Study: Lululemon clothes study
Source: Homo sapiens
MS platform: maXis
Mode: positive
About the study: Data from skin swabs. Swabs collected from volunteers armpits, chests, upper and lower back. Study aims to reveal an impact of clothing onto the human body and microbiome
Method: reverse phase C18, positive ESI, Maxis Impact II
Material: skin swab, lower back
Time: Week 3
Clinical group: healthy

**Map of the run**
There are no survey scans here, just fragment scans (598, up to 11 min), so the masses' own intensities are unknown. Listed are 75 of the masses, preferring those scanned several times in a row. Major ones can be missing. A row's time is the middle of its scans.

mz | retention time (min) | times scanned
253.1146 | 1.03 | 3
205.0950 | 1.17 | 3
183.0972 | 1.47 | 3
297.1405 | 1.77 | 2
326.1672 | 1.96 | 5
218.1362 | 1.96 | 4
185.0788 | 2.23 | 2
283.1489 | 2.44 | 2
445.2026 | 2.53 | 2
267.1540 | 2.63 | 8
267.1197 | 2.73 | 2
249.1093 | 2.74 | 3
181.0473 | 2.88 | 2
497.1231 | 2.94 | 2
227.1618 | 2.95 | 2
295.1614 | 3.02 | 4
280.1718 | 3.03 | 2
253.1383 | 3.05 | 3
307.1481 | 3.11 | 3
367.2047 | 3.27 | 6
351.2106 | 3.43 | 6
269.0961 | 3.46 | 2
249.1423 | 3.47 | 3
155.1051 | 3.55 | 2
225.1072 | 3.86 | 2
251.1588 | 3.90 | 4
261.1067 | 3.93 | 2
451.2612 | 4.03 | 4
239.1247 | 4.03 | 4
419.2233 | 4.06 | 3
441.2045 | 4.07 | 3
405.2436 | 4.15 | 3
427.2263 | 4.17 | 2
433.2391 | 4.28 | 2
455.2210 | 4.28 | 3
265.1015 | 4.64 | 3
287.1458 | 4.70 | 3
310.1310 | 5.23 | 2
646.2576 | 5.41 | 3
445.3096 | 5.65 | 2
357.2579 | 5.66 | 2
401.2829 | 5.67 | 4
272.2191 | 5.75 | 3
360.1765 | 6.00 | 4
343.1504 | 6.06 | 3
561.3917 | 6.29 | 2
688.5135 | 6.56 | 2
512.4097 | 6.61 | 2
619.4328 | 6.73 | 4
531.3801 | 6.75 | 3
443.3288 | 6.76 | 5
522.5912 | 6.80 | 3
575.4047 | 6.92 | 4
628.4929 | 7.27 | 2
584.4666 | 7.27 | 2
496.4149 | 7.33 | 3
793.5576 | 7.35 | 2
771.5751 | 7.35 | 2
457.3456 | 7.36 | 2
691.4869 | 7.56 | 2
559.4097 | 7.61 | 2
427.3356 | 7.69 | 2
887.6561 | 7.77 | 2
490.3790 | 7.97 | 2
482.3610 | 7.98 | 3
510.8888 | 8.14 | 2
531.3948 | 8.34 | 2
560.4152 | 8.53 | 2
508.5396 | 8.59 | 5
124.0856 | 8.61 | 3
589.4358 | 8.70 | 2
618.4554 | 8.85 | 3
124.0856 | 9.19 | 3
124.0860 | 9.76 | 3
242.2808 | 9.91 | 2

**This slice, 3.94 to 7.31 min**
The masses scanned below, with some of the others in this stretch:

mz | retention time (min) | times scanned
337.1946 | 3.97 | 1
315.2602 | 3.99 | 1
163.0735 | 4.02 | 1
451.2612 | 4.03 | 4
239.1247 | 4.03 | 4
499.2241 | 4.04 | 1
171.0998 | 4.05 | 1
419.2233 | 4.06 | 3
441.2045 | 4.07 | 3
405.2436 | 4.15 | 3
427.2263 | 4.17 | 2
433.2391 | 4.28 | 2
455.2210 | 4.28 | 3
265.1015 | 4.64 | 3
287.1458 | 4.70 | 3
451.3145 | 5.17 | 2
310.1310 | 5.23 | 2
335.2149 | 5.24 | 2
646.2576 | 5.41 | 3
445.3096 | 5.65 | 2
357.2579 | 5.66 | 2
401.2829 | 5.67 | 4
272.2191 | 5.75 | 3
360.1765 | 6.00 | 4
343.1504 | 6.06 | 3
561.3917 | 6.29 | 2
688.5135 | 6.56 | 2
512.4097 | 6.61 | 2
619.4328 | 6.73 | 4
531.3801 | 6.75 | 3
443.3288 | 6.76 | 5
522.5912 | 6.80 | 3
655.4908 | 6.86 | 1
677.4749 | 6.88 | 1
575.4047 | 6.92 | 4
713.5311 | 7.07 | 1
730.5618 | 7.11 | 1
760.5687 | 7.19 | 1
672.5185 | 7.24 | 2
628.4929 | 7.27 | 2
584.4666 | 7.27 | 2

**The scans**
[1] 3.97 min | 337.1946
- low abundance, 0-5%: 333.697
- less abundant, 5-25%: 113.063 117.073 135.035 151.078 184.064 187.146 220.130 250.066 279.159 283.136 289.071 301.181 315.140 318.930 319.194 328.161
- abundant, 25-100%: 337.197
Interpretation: Best ion formula, uncertain: C15H25N6O3+. A better scan would help confirm this.

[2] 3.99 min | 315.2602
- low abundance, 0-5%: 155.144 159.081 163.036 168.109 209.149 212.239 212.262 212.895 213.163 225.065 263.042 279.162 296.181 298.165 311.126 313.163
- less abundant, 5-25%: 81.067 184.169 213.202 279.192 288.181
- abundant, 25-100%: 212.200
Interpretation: Ion formula C17H35N2O3+; adduct and structure open. A better scan would help confirm this.
Candidates for C17H34N2O3 [M+H]+, with the chance of each: 2-[3-(decanoylamino)propyl-dimethylazaniumyl]acetate, CCCCCCCCCC(=O)NCCC[N+](C)(C)CC(=O)[O-] (43%); something else (57%)
Assigned peaks: 155.144 C10H19O+; 159.081 C11H11O+; 184.169 C11H22NO+; 212.200 C13H26NO+; 212.239 C14H30N+

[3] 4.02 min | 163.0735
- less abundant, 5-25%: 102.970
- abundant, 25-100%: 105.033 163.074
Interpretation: C10H11O2+; most likely C10H10O2 as [M+H]+. No structure assigned. A better scan would help confirm this.
Candidates for C10H10O2 [M+H]+, with the chance of each: Benzoylacetone, CC(=O)CC(=O)c1ccccc1 (35%); 1-(7-methoxycyclohepta-1,3,4,6-tetraen-1-yl)ethanone, COC1=CC=C=CC=C1C(C)=O (15%); Allyl benzoate, C=CCOC(=O)c1ccccc1 (6%); something else (44%)
Assigned peaks: 105.033 C7H5O+; 163.074 C10H11O2+ precursor

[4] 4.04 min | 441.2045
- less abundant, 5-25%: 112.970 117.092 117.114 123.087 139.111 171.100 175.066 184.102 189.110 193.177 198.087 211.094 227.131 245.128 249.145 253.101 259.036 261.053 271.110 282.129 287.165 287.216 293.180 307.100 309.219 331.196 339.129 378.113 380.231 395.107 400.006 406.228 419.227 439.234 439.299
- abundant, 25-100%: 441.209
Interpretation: Best ion formula, uncertain: C20H34NaO9+. This ion alone may not settle the call.

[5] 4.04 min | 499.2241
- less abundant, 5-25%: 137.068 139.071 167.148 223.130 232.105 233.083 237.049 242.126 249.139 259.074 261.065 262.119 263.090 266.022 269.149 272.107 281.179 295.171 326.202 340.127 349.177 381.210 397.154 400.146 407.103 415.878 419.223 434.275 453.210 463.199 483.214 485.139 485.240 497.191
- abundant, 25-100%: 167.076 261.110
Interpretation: C26H36NaO8+; most likely C13H18O4 as [2M+Na]+. No structure assigned. Likely class: Benzene and substituted derivatives. This ion alone may not settle the call.
Assigned peaks: 233.083 C13H13O4+; 269.149 C16H22NaO2+; 295.171 C20H23O2+; 381.210 C24H29O4+; 419.223 C25H32NaO4+

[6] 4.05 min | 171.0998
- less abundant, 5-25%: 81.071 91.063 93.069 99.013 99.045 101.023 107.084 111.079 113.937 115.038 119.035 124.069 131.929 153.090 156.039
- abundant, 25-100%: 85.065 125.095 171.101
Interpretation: Ion formula C9H15O3+; adduct and structure open. A better scan would help confirm this.
Assigned peaks: 81.071 C6H9+; 85.065 C5H9O+; 93.069 C7H9+; 99.045 C5H7O2+; 101.023 C4H5O3+; 107.084 C8H11+; 111.079 C7H11O+; 115.038 C5H7O3+; 125.095 C8H13O+; 153.090 C9H13O2+; 171.101 C9H15O3+ precursor

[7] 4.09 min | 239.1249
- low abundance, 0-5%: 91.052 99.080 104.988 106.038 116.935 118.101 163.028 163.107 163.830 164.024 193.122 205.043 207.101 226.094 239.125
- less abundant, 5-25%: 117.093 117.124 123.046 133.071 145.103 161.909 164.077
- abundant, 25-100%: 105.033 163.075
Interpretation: Elutes with scan 5, and the two masses fit one molecule, C13H18O4, as [2M+Na]+ there and [M+H]+ here. So this ion is probably C13H19O4+.
Candidates for C13H18O4 [M+H]+, with the chance of each: 1-(2-hydroxypropoxy)propan-2-yl benzoate, CC(O)COCC(C)OC(=O)c1ccccc1 (29%); 3-(3-hydroxypropoxy)propyl benzoate, O=C(OCCCOCCCO)c1ccccc1 (10%); 2-(2-hydroxypropoxy)propyl benzoate, CC(O)COC(C)COC(=O)c1ccccc1 (5%); 1-(1-hydroxypropan-2-yloxy)propan-2-yl benzoate, CC(CO)OCC(C)OC(=O)c1ccccc1 (5%); 2-(1-hydroxypropan-2-yloxy)propyl benzoate, CC(CO)OC(C)COC(=O)c1ccccc1 (3%); something else (48%)
Assigned peaks: 105.033 C7H5O+; 117.093 C6H13O2+; 123.046 C7H7O2+; 145.103 C11H13+; 163.075 C10H11O2+; 193.122 C12H17O2+

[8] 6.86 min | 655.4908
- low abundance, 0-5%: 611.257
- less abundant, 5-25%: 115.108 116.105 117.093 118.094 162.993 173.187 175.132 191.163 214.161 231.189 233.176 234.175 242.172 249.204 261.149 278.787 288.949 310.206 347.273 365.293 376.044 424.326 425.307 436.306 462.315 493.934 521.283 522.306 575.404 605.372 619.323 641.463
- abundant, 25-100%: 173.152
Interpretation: Best ion formula, uncertain: C34H71O11+. A better scan would help confirm this.

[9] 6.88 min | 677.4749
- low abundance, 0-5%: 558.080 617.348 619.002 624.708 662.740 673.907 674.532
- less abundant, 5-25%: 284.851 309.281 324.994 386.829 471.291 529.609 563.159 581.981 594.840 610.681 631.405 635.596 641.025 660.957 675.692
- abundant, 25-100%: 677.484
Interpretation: Best ion formula, uncertain: C34H70NaO11+. This ion alone may not settle the call.

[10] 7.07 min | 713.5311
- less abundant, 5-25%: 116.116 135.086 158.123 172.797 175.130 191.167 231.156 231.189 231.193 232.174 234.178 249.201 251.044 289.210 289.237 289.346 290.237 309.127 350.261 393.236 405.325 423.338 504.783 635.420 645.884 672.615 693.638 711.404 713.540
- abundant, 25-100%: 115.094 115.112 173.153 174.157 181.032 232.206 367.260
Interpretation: Best ion formula, uncertain: C37H77O12+. A better scan would help confirm this. Some main peaks are unassigned, so the spectrum may be mixed.

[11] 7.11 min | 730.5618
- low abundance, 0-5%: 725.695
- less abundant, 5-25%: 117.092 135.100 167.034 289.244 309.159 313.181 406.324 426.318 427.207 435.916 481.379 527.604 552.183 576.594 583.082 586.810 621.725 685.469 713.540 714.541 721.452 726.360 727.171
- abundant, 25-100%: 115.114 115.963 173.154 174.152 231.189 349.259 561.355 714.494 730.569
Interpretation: Best ion formula, uncertain: C37H80NO12+. A better scan would help confirm this.

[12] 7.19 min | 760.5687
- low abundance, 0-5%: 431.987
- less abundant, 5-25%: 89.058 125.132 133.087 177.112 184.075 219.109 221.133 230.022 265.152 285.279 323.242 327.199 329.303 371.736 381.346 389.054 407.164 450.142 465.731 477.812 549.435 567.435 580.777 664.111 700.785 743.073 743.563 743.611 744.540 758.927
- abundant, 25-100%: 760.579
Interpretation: By mass alone: 125.132 C9H17+, 89.058 C4H9O2+. Often a marker: 89.058 (polyethylene glycol unit); isomers are possible.

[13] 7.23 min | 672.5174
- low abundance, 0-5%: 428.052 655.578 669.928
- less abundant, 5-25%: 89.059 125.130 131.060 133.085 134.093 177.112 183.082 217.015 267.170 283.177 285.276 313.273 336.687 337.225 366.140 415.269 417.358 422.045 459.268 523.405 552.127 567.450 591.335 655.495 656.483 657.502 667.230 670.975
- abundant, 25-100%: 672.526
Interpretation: Best ion formula, uncertain: C34H74NO11+. A better scan would help confirm this.
Assigned peaks: 89.059 C4H9O2+; 133.085 C6H13O3+; 177.112 C8H17O4+; 183.082 C13H11O+; 283.177 C12H27O7+; 285.276 C18H37O2+; 313.273 C19H37O3+; 567.450 C30H63O9+; 655.495 C34H71O11+; 672.526 C34H74NO11+ precursor

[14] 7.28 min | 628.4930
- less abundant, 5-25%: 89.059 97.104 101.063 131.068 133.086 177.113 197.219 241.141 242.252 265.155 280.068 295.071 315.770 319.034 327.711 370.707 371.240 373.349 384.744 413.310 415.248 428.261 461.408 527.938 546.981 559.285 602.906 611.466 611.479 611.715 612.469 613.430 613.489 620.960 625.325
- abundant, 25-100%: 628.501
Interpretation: Best ion formula, uncertain: C32H70NO10+. A better scan would help confirm this.

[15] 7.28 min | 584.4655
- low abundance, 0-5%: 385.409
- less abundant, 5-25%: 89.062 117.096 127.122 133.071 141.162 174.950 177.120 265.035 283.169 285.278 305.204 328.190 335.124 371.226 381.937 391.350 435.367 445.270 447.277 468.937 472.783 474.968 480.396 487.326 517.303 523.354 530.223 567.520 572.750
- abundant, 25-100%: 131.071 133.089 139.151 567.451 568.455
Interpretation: Best ion formula, uncertain: C30H66NO9+. A better scan would help confirm this.

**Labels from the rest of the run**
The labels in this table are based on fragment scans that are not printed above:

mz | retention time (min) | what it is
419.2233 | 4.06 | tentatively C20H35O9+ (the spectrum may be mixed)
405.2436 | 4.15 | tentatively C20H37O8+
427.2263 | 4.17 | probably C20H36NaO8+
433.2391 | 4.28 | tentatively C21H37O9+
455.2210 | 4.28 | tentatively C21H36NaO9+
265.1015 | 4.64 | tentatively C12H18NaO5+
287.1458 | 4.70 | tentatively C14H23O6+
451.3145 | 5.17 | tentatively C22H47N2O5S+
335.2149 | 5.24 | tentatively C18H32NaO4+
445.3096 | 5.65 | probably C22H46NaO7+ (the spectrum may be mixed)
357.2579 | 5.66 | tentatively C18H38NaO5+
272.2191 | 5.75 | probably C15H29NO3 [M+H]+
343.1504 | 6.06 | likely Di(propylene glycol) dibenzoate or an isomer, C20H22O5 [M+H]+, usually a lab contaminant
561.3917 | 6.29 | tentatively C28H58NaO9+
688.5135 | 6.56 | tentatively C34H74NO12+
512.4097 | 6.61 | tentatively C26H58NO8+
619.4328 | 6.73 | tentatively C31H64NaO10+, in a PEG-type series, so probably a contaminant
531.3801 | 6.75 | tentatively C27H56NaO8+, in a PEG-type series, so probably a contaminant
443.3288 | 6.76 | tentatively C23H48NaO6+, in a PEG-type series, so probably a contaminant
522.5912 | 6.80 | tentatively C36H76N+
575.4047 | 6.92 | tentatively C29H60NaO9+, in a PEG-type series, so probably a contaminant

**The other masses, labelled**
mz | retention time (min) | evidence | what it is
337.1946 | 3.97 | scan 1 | tentatively C15H25N6O3+
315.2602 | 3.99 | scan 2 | probably C17H35N2O3+
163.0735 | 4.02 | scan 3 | probably C10H10O2 [M+H]+
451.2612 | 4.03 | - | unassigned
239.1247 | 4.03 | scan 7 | probably C13H18O4 [M+H]+
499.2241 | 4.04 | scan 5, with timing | probably [2M+Na]+ of the molecule that gives 239.1247 (C13H18O4)
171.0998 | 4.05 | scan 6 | probably C9H15O3+
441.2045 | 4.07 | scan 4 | tentatively C20H34NaO9+
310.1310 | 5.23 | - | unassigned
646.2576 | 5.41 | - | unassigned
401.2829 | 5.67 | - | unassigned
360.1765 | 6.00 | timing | probably [M+NH4]+ of the molecule that gives 343.1504 (likely Di(propylene glycol) dibenzoate or an isomer), usually a lab contaminant
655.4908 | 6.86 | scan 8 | tentatively C34H71O11+
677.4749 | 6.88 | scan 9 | tentatively C34H70NaO11+
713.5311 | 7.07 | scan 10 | tentatively C37H77O12+ (the spectrum may be mixed)
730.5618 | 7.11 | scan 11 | tentatively C37H80NO12+
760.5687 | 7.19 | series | probably an ethoxylated polymer, one of a series 44.026 Da apart in neutral mass
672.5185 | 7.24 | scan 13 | tentatively C34H74NO11+, in a PEG-type series, so probably a contaminant
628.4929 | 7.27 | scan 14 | tentatively C32H70NO10+, in a PEG-type series, so probably a contaminant
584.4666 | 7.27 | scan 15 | tentatively C30H66NO9+, in a PEG-type series, so probably a contaminant

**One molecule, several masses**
- At 4.03 min, 2 masses probably come from one molecule, C13H18O4: 239.1247 [M+H]+ and 499.2241 [2M+Na]+.
- At 6.06 min, 2 masses probably come from one molecule, likely Di(propylene glycol) dibenzoate or an isomer (C20H22O5), usually a lab contaminant: 343.1504 [M+H]+ and 360.1765 [M+NH4]+.